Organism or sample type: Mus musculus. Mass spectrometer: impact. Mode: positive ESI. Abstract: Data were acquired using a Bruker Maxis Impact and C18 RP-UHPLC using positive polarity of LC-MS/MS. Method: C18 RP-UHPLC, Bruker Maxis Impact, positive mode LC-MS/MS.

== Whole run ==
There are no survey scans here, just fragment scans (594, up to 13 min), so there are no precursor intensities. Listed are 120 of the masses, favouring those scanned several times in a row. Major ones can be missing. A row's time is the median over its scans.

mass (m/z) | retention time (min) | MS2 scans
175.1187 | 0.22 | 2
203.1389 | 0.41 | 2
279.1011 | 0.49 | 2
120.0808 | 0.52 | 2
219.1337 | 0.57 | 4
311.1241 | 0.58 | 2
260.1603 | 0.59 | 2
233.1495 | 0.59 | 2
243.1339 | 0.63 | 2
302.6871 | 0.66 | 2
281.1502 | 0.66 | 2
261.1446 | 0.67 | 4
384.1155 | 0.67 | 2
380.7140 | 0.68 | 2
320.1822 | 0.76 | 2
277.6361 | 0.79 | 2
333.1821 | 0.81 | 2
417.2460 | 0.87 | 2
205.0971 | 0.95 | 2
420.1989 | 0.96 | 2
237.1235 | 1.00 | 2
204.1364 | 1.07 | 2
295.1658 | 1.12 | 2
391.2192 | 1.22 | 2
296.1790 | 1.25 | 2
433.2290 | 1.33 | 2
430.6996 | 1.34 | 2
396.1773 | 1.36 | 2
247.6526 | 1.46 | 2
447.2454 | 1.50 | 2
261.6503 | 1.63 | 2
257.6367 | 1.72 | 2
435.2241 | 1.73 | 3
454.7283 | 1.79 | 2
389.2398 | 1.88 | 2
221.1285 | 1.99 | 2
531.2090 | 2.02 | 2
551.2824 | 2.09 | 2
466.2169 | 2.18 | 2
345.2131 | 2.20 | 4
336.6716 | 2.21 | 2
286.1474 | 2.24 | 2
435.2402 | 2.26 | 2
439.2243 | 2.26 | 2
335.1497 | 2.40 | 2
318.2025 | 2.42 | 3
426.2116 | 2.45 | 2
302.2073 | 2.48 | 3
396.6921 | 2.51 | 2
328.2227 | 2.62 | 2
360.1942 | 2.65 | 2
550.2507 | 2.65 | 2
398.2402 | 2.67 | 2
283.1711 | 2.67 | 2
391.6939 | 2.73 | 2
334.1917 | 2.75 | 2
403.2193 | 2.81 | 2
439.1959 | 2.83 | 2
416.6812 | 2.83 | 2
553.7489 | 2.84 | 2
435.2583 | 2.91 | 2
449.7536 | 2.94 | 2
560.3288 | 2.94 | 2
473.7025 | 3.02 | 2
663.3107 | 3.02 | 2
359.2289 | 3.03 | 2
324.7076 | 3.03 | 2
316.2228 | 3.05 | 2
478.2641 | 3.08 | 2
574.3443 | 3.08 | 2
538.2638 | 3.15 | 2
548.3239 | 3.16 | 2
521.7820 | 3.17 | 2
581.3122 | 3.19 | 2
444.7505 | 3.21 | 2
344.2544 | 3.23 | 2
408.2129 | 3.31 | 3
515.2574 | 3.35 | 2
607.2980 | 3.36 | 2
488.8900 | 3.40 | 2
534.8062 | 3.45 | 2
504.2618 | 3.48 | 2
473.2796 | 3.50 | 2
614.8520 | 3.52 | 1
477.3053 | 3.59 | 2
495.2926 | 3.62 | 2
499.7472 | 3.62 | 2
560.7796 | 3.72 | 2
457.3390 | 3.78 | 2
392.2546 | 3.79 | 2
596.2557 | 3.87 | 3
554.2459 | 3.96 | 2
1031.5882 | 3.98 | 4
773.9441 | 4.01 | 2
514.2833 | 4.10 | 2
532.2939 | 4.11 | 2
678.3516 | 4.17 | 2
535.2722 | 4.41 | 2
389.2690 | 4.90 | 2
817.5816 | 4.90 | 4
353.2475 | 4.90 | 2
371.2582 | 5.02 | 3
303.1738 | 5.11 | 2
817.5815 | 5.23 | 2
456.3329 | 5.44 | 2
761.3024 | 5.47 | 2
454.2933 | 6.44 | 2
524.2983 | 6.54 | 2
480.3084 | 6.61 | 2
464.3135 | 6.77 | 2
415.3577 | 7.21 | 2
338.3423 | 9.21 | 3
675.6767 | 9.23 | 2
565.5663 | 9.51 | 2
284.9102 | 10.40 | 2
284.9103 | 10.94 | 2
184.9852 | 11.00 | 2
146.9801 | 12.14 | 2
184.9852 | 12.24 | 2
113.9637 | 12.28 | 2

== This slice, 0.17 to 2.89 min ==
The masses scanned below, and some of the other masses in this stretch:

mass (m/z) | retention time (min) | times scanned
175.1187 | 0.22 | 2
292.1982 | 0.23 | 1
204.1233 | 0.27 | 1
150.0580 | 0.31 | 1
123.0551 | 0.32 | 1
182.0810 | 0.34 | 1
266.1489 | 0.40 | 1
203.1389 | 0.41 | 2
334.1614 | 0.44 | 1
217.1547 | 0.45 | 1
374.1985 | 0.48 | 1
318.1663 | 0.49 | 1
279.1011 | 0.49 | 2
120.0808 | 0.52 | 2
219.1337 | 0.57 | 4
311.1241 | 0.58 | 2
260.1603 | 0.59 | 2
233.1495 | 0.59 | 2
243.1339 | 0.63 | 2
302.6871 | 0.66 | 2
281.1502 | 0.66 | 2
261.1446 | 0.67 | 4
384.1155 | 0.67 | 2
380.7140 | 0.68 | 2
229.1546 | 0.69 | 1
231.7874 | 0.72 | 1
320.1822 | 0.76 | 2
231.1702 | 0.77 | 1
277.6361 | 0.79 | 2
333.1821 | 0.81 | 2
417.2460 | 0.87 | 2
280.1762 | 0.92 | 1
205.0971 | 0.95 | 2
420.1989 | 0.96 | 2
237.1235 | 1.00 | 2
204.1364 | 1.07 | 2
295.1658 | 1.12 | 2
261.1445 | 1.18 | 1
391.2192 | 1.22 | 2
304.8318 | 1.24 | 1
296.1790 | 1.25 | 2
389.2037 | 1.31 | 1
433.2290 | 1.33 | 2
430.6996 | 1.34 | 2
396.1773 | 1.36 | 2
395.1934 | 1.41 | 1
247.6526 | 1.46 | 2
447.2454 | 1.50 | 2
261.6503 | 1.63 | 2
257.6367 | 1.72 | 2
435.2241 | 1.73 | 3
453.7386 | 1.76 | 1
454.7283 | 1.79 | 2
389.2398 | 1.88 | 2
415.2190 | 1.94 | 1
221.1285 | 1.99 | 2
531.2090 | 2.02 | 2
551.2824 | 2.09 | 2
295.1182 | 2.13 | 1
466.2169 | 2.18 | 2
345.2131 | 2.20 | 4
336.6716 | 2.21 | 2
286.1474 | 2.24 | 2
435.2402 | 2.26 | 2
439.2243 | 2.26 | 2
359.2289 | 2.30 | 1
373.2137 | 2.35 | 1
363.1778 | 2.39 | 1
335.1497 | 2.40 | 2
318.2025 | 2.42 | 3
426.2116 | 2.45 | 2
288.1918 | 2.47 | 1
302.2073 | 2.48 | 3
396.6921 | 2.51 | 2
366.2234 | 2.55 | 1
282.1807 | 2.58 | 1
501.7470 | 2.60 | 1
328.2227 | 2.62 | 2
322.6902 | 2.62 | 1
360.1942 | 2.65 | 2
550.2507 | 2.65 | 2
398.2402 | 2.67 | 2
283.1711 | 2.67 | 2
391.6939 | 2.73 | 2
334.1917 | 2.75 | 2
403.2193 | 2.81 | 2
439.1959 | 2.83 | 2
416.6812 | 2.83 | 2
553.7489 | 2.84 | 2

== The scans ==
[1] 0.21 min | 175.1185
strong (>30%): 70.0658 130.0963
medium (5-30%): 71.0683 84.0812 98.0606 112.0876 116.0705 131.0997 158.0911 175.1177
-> Mass differences fit CH3NO to 130.0963. Likely Arginine, NC(N)=NCCCC(N)C(=O)O (C6H14N4O2, [M+H]+). Estimated probability 0.84. Likely class: Carboxylic acids and derivatives.
Possible structures for C6H14N4O2 [M+H]+ (probability):
  Arginine, NC(N)=NCCCC(N)C(=O)O: 0.84
  none of these: 0.16

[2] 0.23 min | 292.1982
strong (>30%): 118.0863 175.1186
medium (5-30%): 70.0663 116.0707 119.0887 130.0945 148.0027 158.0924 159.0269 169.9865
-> Low-mass fragments fit 158.0924 C6H12N3O2+, 118.0863 C5H12NO2+, 116.0707 C5H10NO2+. Formula candidates: C11H26N5O4+, score 0.31. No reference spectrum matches.

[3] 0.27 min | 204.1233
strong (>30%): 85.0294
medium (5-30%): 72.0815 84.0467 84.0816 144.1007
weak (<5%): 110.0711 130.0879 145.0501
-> Mass differences fit C2H4O2 to 144.1007. Ion formula C9H18NO4+; adduct and structure open. A better scan would help confirm this.

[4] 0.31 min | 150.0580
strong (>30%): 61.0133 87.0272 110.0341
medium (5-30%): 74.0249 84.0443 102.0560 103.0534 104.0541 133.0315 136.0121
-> Mass differences fit NH3 to 133.0315. Best ion formula, uncertain: C5H12NO2S+. A better scan would help confirm this. Some main peaks are unassigned, so the spectrum may be mixed.

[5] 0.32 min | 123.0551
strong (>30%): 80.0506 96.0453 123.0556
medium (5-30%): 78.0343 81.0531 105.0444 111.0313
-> Mass differences fit CH3NO to 78.0343. Best ion formula, uncertain: C6H7N2O+. A better scan would help confirm this.

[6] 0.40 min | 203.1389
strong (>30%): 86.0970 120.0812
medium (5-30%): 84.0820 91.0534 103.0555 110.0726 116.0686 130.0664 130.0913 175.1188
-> Likely formula C9H18N2O3 ([M+H]+, ion C9H19N2O3+). Estimated probability 0.84. Likely class: Carboxylic acids and derivatives.

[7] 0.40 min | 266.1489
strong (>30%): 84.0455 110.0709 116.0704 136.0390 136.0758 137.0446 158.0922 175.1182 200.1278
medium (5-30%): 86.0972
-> Low-mass fragments fit 158.0922 C6H12N3O2+, 136.0758 C8H10NO+, 116.0704 C5H10NO2+, 110.0709 C5H8N3+. No confident formula. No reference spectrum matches.

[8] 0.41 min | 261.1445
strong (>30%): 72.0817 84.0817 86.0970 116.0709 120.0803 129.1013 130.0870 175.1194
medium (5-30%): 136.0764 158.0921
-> Likely formula C11H20N2O5 ([M+H]+, ion C11H21N2O5+). A better scan would help confirm this. Estimated probability 0.90.

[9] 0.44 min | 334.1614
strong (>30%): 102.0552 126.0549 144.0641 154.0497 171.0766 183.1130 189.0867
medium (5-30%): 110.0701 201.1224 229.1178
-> Tentatively Ser-Glu-Val, CC(C)C(NC(=O)C(CCC(=O)O)NC(=O)C(N)CO)C(=O)O or a related isomer (C13H23N3O7, [M+H]+). Estimated probability 0.57.

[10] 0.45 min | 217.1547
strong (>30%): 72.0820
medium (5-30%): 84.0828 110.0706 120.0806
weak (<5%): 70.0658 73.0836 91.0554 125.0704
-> Ion formula C10H21N2O3+; adduct and structure open. A better scan would help confirm this.

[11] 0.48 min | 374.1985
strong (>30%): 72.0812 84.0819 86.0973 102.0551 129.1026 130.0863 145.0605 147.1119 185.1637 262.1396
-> Low-mass fragments fit 147.1119 C6H15N2O2+, 145.0605 C5H9N2O3+, 130.0863 C6H12NO2+, 102.0551 C4H8NO2+, 72.0812 C4H10N+. No confident formula. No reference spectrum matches.

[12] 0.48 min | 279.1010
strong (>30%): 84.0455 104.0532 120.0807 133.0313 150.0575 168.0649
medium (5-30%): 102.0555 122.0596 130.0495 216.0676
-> Mass differences fit C5H7NO3 to 150.0575. Likely gamma-Glutamylmethionine, CSCCC(NC(=O)CCC(N)C(=O)O)C(=O)O (C10H18N2O5S, [M+H]+). Estimated probability 0.78. Likely class: Carboxylic acids and derivatives.
Possible structures for C10H18N2O5S [M+H]+ (probability):
  gamma-Glutamylmethionine, CSCCC(NC(=O)CCC(N)C(=O)O)C(=O)O: 0.78
  none of these: 0.22

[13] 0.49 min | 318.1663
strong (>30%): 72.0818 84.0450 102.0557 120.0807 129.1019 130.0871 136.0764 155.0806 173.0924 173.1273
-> Best ion formula, uncertain: C13H24N3O6+. A better scan would help confirm this. Estimated probability 0.73.

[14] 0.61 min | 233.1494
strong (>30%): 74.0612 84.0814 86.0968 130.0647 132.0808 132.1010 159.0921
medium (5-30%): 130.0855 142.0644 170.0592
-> Likely formula C10H20N2O4 ([M+H]+, ion C10H21N2O4+). Estimated probability 0.88.

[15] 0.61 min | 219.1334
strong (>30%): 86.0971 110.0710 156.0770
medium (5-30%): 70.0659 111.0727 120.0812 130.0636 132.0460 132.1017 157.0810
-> Best ion formula, uncertain: C9H19N2O4+. Estimated probability 0.66. Likely class: Carboxylic acids and derivatives.

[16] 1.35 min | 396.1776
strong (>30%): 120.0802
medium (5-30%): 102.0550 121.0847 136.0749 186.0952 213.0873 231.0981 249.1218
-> Tentatively Phe-Glu-Thr, CC(O)C(NC(=O)C(CCC(=O)O)NC(=O)C(N)Cc1ccccc1)C(=O)O or a related isomer (C18H25N3O7, [M+H]+). Estimated probability 0.52.
Possible structures for C18H25N3O7 [M+H]+ (probability):
  Phe-Glu-Thr, CC(O)C(NC(=O)C(CCC(=O)O)NC(=O)C(N)Cc1ccccc1)C(=O)O: 0.40
  Glu-Phe-Thr, CC(O)C(NC(=O)C(Cc1ccccc1)NC(=O)C(N)CCC(=O)O)C(=O)O: 0.20
  none of these: 0.40

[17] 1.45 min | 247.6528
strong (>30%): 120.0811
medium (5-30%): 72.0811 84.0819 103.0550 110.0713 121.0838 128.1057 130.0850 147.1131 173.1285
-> No confident formula. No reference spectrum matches.

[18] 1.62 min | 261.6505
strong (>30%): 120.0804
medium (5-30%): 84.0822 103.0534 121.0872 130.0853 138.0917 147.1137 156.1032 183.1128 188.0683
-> No confident formula. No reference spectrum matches.

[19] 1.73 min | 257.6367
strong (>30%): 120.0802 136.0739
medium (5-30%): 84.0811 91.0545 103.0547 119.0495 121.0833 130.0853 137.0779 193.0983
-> No confident formula. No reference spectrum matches.

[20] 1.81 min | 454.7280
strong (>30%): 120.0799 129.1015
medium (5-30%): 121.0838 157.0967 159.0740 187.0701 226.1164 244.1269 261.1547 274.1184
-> Low-mass fragments fit 157.0967 C7H13N2O2+. No confident formula. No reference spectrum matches.

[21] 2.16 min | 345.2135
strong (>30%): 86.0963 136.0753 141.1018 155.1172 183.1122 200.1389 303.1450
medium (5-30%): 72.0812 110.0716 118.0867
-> Likely formula C15H28N4O5 ([M+H]+, ion C15H29N4O5+). A better scan would help confirm this. Estimated probability 0.93.
Possible structures for C15H28N4O5 [M+H]+ (probability):
  Asn-Leu-Val, CC(C)CC(NC(=O)C(N)CC(N)=O)C(=O)NC(C(=O)O)C(C)C: 0.13
  Asn-Ile-Val, CCC(C)C(NC(=O)C(N)CC(N)=O)C(=O)NC(C(=O)O)C(C)C: 0.10
  none of these: 0.77

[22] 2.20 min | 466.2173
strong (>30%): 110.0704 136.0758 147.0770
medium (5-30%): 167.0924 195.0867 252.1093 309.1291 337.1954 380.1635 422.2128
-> Low-mass fragments fit 167.0924 C7H11N4O+, 136.0758 C8H10NO+, 110.0704 C5H8N3+. No confident formula. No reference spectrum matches.

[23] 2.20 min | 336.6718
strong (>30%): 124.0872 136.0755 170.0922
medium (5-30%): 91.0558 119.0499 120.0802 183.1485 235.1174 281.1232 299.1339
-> Low-mass fragments fit 136.0755 C8H10NO+. No confident formula. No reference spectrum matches.

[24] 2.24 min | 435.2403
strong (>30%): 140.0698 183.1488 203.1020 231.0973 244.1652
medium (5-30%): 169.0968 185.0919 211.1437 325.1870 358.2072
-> Probably not a sample metabolite as such: magnesium adduct ion, MgC15H38N3O8Na+. Estimated probability 0.59.

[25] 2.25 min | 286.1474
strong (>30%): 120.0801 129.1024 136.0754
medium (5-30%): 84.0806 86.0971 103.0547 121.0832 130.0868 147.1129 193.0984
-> Low-mass fragments fit 147.1129 C6H15N2O2+, 136.0754 C8H10NO+, 130.0868 C6H12NO2+, 84.0806 C5H10N+. No confident formula. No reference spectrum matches.

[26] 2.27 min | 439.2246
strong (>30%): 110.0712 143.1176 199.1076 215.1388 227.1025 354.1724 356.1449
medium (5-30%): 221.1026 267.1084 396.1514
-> Low-mass fragments fit 143.1176 C7H15N2O+, 110.0712 C5H8N3+. No confident formula. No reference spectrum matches.

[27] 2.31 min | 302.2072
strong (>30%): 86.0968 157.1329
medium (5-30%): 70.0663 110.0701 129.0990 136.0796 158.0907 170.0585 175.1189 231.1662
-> Likely formula C14H27N3O4 ([M+H]+, ion C14H28N3O4+). A better scan would help confirm this. Estimated probability 0.92.
Possible structures for C14H27N3O4 [M+H]+ (probability):
  Ala-Leu-Val, CC(C)CC(NC(=O)C(C)N)C(=O)NC(C(=O)O)C(C)C: 0.11
  Ala-Ile-Val, CCC(C)C(NC(=O)C(C)N)C(=O)NC(C(=O)O)C(C)C: 0.10
  Leu-Ala-Val, CC(C)CC(N)C(=O)NC(C)C(=O)NC(C(=O)O)C(C)C: 0.03
  none of these: 0.76

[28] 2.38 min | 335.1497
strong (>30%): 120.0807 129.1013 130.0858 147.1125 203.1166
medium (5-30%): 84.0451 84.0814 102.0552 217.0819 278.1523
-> Low-mass fragments fit 147.1125 C6H15N2O2+, 102.0552 C4H8NO2+. No confident formula. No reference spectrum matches.

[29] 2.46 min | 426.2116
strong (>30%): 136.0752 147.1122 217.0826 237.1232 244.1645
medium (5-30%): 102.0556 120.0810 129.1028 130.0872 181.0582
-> Low-mass fragments fit 147.1122 C6H15N2O2+, 136.0752 C8H10NO+. No confident formula. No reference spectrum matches.

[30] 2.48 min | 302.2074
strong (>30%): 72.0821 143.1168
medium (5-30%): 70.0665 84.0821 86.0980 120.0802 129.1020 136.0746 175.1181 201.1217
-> Likely formula C14H27N3O4 ([M+H]+, ion C14H28N3O4+). A better scan would help confirm this. Estimated probability 0.92.
Possible structures for C14H27N3O4 [M+H]+ (probability):
  Ala-Leu-Val, CC(C)CC(NC(=O)C(C)N)C(=O)NC(C(=O)O)C(C)C: 0.11
  Ala-Ile-Val, CCC(C)C(NC(=O)C(C)N)C(=O)NC(C(=O)O)C(C)C: 0.10
  Leu-Ala-Val, CC(C)CC(N)C(=O)NC(C)C(=O)NC(C(=O)O)C(C)C: 0.03
  none of these: 0.76

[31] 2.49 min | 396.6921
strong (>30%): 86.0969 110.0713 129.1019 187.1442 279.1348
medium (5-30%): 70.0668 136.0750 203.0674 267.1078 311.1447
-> Low-mass fragments fit 110.0713 C5H8N3+, 86.0969 C5H12N+. No confident formula. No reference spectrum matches.

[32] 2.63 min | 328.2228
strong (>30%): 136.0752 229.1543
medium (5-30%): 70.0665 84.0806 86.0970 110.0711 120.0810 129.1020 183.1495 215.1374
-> Likely formula C16H29N3O4 ([M+H]+, ion C16H30N3O4+). Estimated probability 0.98.
Possible structures for C16H29N3O4 [M+H]+ (probability):
  Diprotin B, CC(C)CC(NC(=O)C1CCCN1C(=O)C(N)C(C)C)C(=O)O: 0.15
  CCC(C)C(NC(=O)C1CCCN1C(=O)C(N)C(C)C)C(=O)O: 0.11
  none of these: 0.74

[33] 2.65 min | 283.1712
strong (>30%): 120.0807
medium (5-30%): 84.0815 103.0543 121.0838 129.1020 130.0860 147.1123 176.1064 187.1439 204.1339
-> Low-mass fragments fit 103.0543 C8H7+. No confident formula. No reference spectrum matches.

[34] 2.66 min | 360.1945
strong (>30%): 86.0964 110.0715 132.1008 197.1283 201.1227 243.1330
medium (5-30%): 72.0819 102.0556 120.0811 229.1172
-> Low-mass fragments fit 86.0964 C5H12N+. No confident formula. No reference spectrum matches.

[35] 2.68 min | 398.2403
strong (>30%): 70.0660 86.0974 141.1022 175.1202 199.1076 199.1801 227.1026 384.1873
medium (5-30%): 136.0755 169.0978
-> Low-mass fragments fit 141.1022 C7H13N2O+, 136.0755 C8H10NO+. No confident formula. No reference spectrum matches.

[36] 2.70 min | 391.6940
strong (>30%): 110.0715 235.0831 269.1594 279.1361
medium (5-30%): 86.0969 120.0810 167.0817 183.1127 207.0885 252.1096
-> Low-mass fragments fit 167.0817 C8H11N2O2+, 86.0969 C5H12N+. No confident formula. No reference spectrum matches.

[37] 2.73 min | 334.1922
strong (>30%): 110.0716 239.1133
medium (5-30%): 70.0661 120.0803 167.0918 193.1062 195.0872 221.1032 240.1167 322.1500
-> No confident formula. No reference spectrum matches.

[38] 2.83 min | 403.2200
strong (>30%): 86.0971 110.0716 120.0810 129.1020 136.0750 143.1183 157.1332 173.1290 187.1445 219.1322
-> Low-mass fragments fit 157.1332 C8H17N2O+, 143.1183 C7H15N2O+. No confident formula. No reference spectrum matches.

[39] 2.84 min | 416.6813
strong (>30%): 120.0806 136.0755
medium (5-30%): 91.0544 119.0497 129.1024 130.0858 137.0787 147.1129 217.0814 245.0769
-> Low-mass fragments fit 147.1129 C6H15N2O2+, 136.0755 C8H10NO+, 130.0858 C6H12NO2+, 91.0544 C7H7+. No confident formula. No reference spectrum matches.

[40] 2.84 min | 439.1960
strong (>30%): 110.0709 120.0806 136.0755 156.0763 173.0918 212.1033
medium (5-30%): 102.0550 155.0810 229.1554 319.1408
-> Low-mass fragments fit 173.0918 C7H13N2O3+, 156.0763 C6H10N3O2+, 136.0755 C8H10NO+, 110.0709 C5H8N3+, 102.0550 C4H8NO2+. No confident formula. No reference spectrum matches.

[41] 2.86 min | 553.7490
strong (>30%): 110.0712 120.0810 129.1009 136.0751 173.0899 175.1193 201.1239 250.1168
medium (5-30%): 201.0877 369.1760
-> Low-mass fragments fit 110.0712 C5H8N3+. No confident formula. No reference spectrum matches.

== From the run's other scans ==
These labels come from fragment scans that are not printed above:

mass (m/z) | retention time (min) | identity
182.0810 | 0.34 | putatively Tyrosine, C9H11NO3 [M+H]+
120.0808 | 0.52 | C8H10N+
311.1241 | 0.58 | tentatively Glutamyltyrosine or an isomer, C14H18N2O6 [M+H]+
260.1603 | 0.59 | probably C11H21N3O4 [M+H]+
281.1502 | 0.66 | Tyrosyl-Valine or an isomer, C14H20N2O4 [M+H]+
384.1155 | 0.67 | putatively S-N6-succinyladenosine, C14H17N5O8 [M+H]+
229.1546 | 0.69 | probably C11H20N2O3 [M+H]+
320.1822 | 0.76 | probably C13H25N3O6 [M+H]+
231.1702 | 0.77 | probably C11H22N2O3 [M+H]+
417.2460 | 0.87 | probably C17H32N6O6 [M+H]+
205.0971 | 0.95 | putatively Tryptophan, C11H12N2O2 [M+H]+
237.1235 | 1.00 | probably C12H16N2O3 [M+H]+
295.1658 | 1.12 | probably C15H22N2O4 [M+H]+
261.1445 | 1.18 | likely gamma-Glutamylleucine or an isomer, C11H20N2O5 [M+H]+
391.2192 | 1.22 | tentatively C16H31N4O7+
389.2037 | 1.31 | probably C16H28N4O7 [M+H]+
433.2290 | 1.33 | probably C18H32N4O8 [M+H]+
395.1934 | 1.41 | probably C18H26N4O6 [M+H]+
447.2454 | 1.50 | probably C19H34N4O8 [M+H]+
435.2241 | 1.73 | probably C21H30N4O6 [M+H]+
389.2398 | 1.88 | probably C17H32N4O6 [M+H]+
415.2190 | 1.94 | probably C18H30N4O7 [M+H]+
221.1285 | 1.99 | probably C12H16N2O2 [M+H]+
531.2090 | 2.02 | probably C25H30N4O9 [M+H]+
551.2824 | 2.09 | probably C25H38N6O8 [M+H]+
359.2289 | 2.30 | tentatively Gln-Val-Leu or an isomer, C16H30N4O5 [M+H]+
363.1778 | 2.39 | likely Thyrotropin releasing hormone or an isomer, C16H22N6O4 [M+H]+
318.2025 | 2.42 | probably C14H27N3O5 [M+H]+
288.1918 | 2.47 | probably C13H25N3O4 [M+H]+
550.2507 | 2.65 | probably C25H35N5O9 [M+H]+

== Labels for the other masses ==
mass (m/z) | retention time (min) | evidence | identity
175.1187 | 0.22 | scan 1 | likely Arginine, C6H14N4O2 [M+H]+
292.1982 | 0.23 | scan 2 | not assigned
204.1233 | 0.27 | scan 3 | probably C9H18NO4+
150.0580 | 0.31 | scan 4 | tentatively C5H12NO2S+ (the spectrum may be mixed)
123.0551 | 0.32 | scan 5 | tentatively C6H7N2O+
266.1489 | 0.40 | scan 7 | not assigned
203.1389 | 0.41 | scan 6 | probably C9H18N2O3 [M+H]+
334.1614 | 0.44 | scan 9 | tentatively Ser-Glu-Val or an isomer, C13H23N3O7 [M+H]+
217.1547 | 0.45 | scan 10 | probably C10H21N2O3+
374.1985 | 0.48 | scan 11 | not assigned
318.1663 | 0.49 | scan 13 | tentatively C13H24N3O6+
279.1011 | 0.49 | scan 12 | likely gamma-Glutamylmethionine, C10H18N2O5S [M+H]+
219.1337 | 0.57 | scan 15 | tentatively C9H19N2O4+
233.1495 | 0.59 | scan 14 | probably C10H20N2O4 [M+H]+
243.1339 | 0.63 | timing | probably [M+H-H2O]+ of the molecule that gives 261.1446 (C11H20N2O5)
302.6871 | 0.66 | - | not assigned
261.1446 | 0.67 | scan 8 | probably C11H20N2O5 [M+H]+
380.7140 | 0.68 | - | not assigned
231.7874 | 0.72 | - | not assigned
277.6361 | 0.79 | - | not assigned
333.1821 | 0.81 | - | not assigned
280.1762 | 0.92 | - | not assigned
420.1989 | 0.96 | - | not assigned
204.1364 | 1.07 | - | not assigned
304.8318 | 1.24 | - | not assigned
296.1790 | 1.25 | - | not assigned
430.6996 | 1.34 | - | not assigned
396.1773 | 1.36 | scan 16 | tentatively Phe-Glu-Thr or an isomer, C18H25N3O7 [M+H]+
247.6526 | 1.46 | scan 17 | not assigned
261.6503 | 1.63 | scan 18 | not assigned
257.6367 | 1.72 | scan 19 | not assigned
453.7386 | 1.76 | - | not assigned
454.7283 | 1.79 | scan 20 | not assigned
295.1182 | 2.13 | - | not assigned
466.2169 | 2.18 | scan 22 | not assigned
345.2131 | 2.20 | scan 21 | probably C15H28N4O5 [M+H]+
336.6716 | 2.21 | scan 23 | not assigned
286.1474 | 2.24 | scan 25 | not assigned
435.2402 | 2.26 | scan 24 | probably a magnesium adduct ion
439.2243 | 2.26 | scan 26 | not assigned
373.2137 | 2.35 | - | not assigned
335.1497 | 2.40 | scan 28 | not assigned
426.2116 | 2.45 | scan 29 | not assigned
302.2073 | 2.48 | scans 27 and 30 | probably C14H27N3O4 [M+H]+
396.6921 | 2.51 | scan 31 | not assigned
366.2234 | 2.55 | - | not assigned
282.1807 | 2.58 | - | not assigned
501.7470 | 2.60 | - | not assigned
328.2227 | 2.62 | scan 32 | probably C16H29N3O4 [M+H]+
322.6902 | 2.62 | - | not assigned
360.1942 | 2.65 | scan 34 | not assigned
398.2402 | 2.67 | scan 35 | not assigned
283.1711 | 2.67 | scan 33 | not assigned
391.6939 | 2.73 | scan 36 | not assigned
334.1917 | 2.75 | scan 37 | not assigned
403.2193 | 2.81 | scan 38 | not assigned
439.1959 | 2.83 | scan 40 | not assigned
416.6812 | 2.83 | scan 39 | not assigned
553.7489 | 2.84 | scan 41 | not assigned

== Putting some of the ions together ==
- At 0.67 min, 2 masses probably come from one molecule, C11H20N2O5: 261.1446 [M+H]+ and 243.1339 [M+H-H2O]+.